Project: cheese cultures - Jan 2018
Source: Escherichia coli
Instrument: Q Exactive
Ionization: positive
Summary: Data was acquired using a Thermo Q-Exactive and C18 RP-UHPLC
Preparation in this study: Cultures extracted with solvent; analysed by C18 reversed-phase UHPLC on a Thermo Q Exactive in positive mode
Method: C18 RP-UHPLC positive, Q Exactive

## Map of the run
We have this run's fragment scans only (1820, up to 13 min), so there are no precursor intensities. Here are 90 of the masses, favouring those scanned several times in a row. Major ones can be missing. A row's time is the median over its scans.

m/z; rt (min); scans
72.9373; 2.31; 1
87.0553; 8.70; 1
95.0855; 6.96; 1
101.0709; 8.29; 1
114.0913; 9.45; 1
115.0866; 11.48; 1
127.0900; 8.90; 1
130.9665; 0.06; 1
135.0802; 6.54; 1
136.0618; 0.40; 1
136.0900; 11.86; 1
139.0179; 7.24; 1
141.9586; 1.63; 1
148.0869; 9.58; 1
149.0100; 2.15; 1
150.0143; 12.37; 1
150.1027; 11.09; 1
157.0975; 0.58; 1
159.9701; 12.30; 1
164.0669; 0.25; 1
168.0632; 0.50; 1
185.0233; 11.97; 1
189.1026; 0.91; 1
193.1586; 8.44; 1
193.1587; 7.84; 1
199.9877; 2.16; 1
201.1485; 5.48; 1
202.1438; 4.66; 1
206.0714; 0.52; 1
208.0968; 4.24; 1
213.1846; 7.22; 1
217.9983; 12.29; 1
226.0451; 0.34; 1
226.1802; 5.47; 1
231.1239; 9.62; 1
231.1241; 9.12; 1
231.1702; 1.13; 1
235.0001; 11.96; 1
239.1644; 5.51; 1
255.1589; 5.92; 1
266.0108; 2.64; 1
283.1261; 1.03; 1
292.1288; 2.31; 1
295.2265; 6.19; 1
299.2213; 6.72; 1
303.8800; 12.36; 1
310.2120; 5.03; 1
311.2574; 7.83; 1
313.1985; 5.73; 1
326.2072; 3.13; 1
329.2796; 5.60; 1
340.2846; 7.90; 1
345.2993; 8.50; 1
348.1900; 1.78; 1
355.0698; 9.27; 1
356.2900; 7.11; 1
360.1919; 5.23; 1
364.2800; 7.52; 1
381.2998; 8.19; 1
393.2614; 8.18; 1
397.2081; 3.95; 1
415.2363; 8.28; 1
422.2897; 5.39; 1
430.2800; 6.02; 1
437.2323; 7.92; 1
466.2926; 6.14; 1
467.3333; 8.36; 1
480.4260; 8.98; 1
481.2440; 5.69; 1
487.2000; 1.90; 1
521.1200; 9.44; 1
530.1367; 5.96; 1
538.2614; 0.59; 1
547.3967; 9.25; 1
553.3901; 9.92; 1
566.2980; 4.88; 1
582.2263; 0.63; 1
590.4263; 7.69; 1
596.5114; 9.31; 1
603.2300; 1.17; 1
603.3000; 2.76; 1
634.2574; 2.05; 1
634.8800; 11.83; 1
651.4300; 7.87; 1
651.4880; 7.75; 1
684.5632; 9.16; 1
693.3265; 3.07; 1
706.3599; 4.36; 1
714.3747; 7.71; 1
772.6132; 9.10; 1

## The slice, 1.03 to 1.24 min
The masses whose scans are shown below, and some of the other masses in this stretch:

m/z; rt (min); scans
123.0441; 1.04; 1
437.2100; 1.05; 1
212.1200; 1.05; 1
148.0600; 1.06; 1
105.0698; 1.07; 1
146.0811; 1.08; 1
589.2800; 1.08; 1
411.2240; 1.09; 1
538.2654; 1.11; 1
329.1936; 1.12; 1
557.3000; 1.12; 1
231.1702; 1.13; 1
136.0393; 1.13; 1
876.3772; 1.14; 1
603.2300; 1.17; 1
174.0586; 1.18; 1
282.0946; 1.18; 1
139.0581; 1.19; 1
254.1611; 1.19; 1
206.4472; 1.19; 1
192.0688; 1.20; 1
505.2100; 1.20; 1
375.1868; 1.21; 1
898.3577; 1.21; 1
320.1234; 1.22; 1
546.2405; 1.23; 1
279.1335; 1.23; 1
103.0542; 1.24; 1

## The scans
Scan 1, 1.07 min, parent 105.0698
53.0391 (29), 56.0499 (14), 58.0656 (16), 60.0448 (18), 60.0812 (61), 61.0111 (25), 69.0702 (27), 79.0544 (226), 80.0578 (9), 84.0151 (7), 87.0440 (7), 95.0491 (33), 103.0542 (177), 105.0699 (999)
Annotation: Ion formula C8H9+; adduct and structure open.

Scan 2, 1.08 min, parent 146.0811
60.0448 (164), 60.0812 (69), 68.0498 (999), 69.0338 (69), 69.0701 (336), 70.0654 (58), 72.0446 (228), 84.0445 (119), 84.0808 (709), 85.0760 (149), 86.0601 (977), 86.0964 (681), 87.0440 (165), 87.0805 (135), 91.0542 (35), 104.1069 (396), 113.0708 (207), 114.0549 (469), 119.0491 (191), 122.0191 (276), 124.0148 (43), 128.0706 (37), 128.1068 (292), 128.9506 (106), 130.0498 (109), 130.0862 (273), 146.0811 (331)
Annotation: Ion C6H12NO3+, likely [M+H]+ of C6H11NO3; structure open. (p = 0.84).
Peak formulas, by exact mass:
- 60.0448: C2H6NO+
- 60.0812: C3H10N+
- 68.0498: C4H6N+
- 69.0338: C4H5O+
- 69.0701: C5H9+
- 70.0654: C4H8N+
- 72.0446: C3H6NO+
- 84.0445: C4H6NO+
- 84.0808: C5H10N+
- 86.0601: C4H8NO+
- 87.0440: C4H7O2+
- 87.0805: C5H11O+
- 114.0549: C5H8NO2+
- 130.0498: C5H8NO3+
- 146.0811: C6H12NO3+ precursor

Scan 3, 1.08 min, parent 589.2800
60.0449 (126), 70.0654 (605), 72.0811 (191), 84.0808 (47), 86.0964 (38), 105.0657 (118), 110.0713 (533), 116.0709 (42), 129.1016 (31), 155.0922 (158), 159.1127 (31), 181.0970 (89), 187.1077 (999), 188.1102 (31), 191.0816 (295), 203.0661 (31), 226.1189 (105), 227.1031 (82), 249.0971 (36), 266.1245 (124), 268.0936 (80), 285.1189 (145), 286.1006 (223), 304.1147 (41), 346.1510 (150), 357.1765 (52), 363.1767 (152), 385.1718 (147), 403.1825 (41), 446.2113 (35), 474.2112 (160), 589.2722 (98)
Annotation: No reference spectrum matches. No confident formula. Fragments with one fitting formula: 155.0922 C6H11N4O+, 110.0713 C5H8N3+, 105.0657 C3H9N2O2+, 72.0811 C4H10N+, 70.0654 C4H8N+, 60.0449 C2H6NO+.

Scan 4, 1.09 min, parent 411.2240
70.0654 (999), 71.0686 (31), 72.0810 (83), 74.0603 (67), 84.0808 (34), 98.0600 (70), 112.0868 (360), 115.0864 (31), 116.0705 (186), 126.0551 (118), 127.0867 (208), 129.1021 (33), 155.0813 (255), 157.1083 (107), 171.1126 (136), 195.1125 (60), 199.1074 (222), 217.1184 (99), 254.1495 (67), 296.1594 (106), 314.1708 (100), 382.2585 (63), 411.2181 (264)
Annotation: Tentatively CC(O)C(NC(=O)C1CCCN1C(=O)C1CCCN1)C(=O)N1CCCC1C(=O)O or a related isomer (C19H30N4O6, [M+H]+). (p = 0.59). Likely class: Polypeptides.
Peak formulas, by exact mass:
- 70.0654: C4H8N+
- 72.0810: C4H10N+
- 74.0603: C3H8NO+
- 98.0600: C5H8NO+
- 112.0868: C5H10N3+
- 116.0705: C5H10NO2+
- 126.0551: C6H8NO2+
- 127.0867: C6H11N2O+
- 155.0813: C7H11N2O2+
- 157.1083: C6H13N4O+
- 171.1126: C8H15N2O2+
- 195.1125: C10H15N2O2+
- 199.1074: C9H15N2O3+
- 217.1184: C9H17N2O4+
- 254.1495: C12H20N3O3+
- 296.1594: C14H22N3O4+
- 314.1708: C14H24N3O5+

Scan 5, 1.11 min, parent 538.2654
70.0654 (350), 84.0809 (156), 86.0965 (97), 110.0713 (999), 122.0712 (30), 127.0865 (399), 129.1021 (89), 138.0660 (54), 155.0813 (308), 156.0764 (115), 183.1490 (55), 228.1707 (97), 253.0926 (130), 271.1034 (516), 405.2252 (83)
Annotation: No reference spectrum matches. Formula candidates: C28H36N5O6+ 0.11. Fragments with one fitting formula: 156.0764 C6H10N3O2+, 155.0813 C7H11N2O2+, 138.0660 C6H8N3O+, 129.1021 C6H13N2O+, 127.0865 C6H11N2O+, 110.0713 C5H8N3+, 86.0965 C5H12N+, 84.0809 C5H10N+, 70.0654 C4H8N+.

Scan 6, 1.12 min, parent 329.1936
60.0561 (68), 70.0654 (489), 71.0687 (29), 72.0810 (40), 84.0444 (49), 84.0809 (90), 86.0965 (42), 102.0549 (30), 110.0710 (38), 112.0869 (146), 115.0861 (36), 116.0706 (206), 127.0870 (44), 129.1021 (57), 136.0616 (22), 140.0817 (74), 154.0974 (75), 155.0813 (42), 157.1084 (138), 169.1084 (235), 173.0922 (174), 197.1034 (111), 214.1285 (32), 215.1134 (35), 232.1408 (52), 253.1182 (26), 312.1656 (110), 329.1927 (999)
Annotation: Tentatively Arg-Gly-Pro, NC(N)=NCCCC(N)C(=O)NCC(=O)N1CCCC1C(=O)O or a related isomer (C13H24N6O4, [M+H]+). (p = 0.63). Likely class: Polypeptides.
Peak formulas, by exact mass:
- 70.0654: C4H8N+
- 72.0810: C4H10N+
- 84.0444: C4H6NO+
- 84.0809: C5H10N+
- 86.0965: C5H12N+
- 102.0549: C4H8NO2+
- 110.0710: C5H8N3+
- 112.0869: C5H10N3+
- 115.0861: C5H11N2O+
- 116.0706: C5H10NO2+
- 127.0870: C6H11N2O+
- 129.1021: C6H13N2O+
- 136.0616: C5H6N5+
- 140.0817: C6H10N3O+
- 154.0974: C7H12N3O+
- 155.0813: C7H11N2O2+
- 157.1084: C6H13N4O+
- 169.1084: C7H13N4O+
- 173.0922: C7H13N2O3+
- 197.1034: C8H13N4O2+
- 215.1134: C8H15N4O3+
- 232.1408: C8H18N5O3+
- 312.1656: C13H22N5O4+
- 329.1927: C13H25N6O4+ precursor

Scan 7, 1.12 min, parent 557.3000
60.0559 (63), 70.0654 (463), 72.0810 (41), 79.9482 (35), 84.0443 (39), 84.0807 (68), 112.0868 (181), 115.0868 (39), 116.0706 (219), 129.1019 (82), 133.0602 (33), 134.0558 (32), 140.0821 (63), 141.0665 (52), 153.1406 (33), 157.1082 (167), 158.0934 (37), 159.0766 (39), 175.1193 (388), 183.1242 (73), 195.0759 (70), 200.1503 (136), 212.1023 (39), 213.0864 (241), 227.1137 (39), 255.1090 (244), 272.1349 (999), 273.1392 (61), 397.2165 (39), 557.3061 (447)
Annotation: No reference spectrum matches. No confident formula. Fragments with one fitting formula: 157.1082 C6H13N4O+, 116.0706 C5H10NO2+, 112.0868 C5H10N3+, 84.0807 C5H10N+, 70.0654 C4H8N+.

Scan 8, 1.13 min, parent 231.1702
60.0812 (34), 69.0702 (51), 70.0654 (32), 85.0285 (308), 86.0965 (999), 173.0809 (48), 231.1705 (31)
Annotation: Ion C11H23N2O3+, likely [M+H]+ of C11H22N2O3; structure open. (p = 0.95). Likely class: Carboxylic acids and derivatives.
Chance of each structure for C11H22N2O3 [M+H]+:
- 11% H-Ile-Val-OH, CCC(C)C(N)C(=O)NC(C(=O)O)C(C)C
- 5% Leucylvaline, CC(C)CC(N)C(=O)NC(C(=O)O)C(C)C
- 84% not listed
Peak formulas, by exact mass:
- 69.0702: C5H9+
- 85.0285: C4H5O2+
- 86.0965: C5H12N+
- 231.1705: C11H23N2O3+ precursor

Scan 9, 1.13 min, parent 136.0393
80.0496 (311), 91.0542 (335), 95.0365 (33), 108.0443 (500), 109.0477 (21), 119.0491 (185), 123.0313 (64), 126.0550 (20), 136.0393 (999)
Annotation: [M+H-H2O]+ of C7H7NO3; probably 5-Aminosalicylic acid, Nc1ccc(O)c(C(=O)O)c1 or a near isomer. (p = 0.86). Likely class: Benzene and substituted derivatives.
Chance of each structure for C7H7NO3 [M+H-H2O]+:
- 45% 5-Aminosalicylic acid, Nc1ccc(O)c(C(=O)O)c1
- 55% not listed
Peak formulas, by exact mass:
- 80.0496: C5H6N+
- 108.0443: C6H6NO+
- 123.0313: C6H5NO2+•
- 136.0393: C7H6NO2+ precursor

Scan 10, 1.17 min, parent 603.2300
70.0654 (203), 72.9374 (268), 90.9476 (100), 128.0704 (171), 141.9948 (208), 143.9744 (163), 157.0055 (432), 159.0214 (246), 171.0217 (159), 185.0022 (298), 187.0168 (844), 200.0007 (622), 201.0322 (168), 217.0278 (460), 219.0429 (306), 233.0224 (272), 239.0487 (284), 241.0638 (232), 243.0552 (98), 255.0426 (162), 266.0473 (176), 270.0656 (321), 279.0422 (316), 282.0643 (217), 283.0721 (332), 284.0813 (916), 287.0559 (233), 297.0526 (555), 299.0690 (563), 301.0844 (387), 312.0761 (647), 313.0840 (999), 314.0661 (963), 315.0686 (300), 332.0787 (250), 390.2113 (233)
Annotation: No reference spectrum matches. No confident formula. Fragments with one fitting formula: 128.0704 C6H10NO2+, 70.0654 C4H8N+.

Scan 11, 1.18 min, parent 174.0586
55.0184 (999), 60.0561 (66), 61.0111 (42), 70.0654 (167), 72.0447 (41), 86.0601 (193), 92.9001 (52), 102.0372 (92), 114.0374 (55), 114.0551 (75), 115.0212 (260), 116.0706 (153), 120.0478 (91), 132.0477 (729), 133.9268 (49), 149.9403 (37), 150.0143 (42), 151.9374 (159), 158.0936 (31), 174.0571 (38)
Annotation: Ion formula probably C7H12NO2S+. (p = 0.78).
Chance of each structure for C7H11NO2S [M+H]+:
- 23% S-(2-acetamidoethyl) prop-2-enethioate, C=CC(=O)SCCNC(C)=O
- 77% not listed
Peak formulas, by exact mass:
- 55.0184: C3H3O+
- 61.0111: C2H5S+
- 70.0654: C4H8N+
- 72.0447: C3H6NO+
- 86.0601: C4H8NO+
- 102.0372: C4H8NS+
- 114.0374: C5H8NS+
- 114.0551: C5H8NO2+
- 115.0212: C5H7OS+
- 116.0706: C5H10NO2+
- 120.0478: C4H10NOS+
- 132.0477: C5H10NOS+
- 174.0571: C7H12NO2S+ precursor

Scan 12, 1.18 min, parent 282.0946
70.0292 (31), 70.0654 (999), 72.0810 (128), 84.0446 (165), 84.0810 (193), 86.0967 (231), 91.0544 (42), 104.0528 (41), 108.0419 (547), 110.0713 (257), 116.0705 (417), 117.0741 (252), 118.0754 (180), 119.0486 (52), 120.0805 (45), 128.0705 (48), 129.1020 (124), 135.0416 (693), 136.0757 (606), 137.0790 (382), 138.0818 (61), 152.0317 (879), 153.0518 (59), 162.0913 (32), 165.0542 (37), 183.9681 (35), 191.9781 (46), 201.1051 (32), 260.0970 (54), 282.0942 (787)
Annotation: Ion formula probably C11H17NNaO6+. Another ion of the same compound would help confirm this. (p = 0.56).
Peak formulas, by exact mass:
- 70.0654: C4H8N+
- 72.0810: C4H10N+
- 84.0446: C4H6NO+
- 84.0810: C5H10N+
- 86.0967: C5H12N+
- 91.0544: C7H7+
- 108.0419: C4H7NNaO+
- 116.0705: C5H10NO2+
- 119.0486: C8H7O+
- 128.0705: C6H10NO2+
- 135.0416: C6H8NaO2+
- 136.0757: C8H10NO+
- 152.0317: C5H7NNaO3+
- 153.0518: C6H10NaO3+
- 282.0942: C11H17NNaO6+ precursor

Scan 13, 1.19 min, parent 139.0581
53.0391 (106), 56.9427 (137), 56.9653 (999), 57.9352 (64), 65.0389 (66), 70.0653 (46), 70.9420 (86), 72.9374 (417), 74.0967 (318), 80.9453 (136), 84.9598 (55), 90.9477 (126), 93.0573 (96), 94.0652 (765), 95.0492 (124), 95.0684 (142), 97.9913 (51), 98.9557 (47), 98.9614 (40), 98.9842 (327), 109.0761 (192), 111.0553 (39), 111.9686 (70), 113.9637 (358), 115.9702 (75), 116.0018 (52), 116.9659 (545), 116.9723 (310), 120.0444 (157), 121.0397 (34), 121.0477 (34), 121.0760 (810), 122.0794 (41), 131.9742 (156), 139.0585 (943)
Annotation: Ion formula probably C7H8NO2+. The selected precursor is its M+1 isotope peak.

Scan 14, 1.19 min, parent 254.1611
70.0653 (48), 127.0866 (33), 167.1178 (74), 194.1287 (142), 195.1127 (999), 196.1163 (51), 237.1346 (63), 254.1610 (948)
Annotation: Tentatively Verpacamide A, NC(N)=NCCCC1NC(=O)C2CCCN2C1=O or a related isomer (C11H19N5O2, [M+H]+). (p = 0.60). Likely class: Carboxylic acids and derivatives.
Peak formulas, by exact mass:
- 70.0653: C4H8N+
- 167.1178: C9H15N2O+
- 194.1287: C10H16N3O+
- 195.1127: C10H15N2O2+
- 237.1346: C11H17N4O2+
- 254.1610: C11H20N5O2+ precursor

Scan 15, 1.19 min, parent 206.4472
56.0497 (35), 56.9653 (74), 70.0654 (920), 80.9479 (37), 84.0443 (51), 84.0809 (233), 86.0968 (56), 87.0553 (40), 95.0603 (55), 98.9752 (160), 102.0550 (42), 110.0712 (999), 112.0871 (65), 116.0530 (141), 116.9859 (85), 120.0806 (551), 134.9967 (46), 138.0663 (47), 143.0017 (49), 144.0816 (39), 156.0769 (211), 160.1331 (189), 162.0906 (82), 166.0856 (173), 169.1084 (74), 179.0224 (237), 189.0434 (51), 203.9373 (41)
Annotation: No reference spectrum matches. No confident formula.

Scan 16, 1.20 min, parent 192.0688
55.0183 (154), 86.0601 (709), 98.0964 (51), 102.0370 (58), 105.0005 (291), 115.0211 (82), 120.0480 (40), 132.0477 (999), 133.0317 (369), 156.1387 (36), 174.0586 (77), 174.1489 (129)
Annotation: Likely 3-(2-acetamidoethylsulfanyl)propanoic acid, CC(=O)NCCSCCC(=O)O (C7H13NO3S, [M+H]+). (p = 0.72). Likely class: Carboxylic acids and derivatives.
Chance of each structure for C7H13NO3S [M+H]+:
- 72% 3-(2-acetamidoethylsulfanyl)propanoic acid, CC(=O)NCCSCCC(=O)O
- 28% not listed
Peak formulas, by exact mass:
- 55.0183: C3H3O+
- 86.0601: C4H8NO+ (piece *CCNC(C)=O)
- 98.0964: C6H12N+
- 102.0370: C4H8NS+
- 105.0005: C3H5O2S+
- 115.0211: C5H7OS+
- 120.0480: C4H10NOS+ (piece *SCCNC(C)=O)
- 132.0477: C5H10NOS+ (piece *CSCCNC(C)=O)
- 133.0317: C5H9O2S+ (piece *CCSCCC(=O)O)
- 174.0586: C7H12NO2S+

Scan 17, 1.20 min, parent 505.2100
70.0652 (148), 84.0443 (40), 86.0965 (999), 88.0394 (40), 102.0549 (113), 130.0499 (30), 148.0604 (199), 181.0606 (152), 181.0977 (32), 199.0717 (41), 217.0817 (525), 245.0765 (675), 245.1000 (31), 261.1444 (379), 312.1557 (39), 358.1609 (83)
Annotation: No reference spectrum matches. No confident formula. Fragments with one fitting formula: 102.0549 C4H8NO2+, 86.0965 C5H12N+, 70.0652 C4H8N+.

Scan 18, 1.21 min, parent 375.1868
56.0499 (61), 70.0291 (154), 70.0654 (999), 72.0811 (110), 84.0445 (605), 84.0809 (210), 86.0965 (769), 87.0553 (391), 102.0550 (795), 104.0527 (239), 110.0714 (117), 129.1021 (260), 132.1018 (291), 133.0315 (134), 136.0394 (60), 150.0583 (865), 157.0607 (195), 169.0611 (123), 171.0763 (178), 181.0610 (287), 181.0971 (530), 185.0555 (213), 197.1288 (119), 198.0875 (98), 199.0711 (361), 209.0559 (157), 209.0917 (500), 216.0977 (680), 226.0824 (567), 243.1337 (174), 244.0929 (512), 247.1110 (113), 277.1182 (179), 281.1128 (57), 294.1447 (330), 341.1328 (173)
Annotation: Ion C15H27N4O7+, likely [M+H]+ of C15H26N4O7; structure open. (p = 0.99).
Peak formulas, by exact mass:
- 56.0499: C3H6N+
- 70.0291: C3H4NO+
- 70.0654: C4H8N+
- 72.0811: C4H10N+
- 84.0445: C4H6NO+
- 84.0809: C5H10N+
- 86.0965: C5H12N+
- 87.0553: C3H7N2O+
- 102.0550: C4H8NO2+
- 110.0714: C5H8N3+
- 129.1021: C6H13N2O+
- 132.1018: C6H14NO2+
- 136.0394: C7H6NO2+
- 157.0607: C6H9N2O3+
- 169.0611: C7H9N2O3+
- 171.0763: C7H11N2O3+
- 181.0610: C8H9N2O3+
- 181.0971: C9H13N2O2+
- 185.0555: C7H9N2O4+
- 197.1288: C10H17N2O2+
- 198.0875: C8H12N3O3+
- 199.0711: C8H11N2O4+
- 209.0917: C10H13N2O3+
- 216.0977: C8H14N3O4+
- 226.0824: C9H12N3O4+
- 243.1337: C11H19N2O4+
- 244.0929: C9H14N3O5+
- 277.1182: C14H17N2O4+
- 281.1128: C13H17N2O5+
- 294.1447: C14H20N3O4+

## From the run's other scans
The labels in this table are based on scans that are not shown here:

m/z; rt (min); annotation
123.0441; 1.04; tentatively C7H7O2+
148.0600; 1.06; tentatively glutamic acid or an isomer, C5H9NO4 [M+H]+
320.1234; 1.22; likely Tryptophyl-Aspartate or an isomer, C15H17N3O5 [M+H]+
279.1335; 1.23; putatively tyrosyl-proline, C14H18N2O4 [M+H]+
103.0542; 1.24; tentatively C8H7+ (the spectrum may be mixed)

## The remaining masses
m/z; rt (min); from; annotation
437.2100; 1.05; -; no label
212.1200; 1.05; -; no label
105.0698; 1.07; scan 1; probably C8H9+
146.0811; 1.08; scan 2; probably C6H11NO3 [M+H]+
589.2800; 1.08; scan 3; no label
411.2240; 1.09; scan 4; tentatively CC(O)C(NC(=O)C1CCCN1C(=O)C1CCCN1)C(=O)N1CCCC1C(=O)O or an isomer, C19H30N4O6 [M+H]+
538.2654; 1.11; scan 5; no label
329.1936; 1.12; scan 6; tentatively Arg-Gly-Pro or an isomer, C13H24N6O4 [M+H]+
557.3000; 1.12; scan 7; no label
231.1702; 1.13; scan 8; probably C11H22N2O3 [M+H]+
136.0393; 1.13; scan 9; likely 5-Aminosalicylic acid or an isomer, C7H7NO3 [M+H-H2O]+
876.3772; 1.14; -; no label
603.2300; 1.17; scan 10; no label
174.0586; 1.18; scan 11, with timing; probably [M+H-H2O]+ of the molecule that gives 192.0688 (likely 3-(2-acetamidoethylsulfanyl)propanoic acid)
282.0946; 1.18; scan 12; tentatively C11H17NNaO6+
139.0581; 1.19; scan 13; perhaps an isotope peak of C7H8NO2+
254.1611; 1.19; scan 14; tentatively Verpacamide A or an isomer, C11H19N5O2 [M+H]+
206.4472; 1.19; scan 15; no label
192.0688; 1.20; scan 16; likely 3-(2-acetamidoethylsulfanyl)propanoic acid, C7H13NO3S [M+H]+
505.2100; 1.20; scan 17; no label
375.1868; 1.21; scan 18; probably C15H26N4O7 [M+H]+
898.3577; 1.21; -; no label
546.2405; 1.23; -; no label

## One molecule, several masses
- At 1.20 min, 2 masses probably come from one molecule, likely 3-(2-acetamidoethylsulfanyl)propanoic acid (C7H13NO3S): 192.0688 [M+H]+ and 174.0586 [M+H-H2O]+.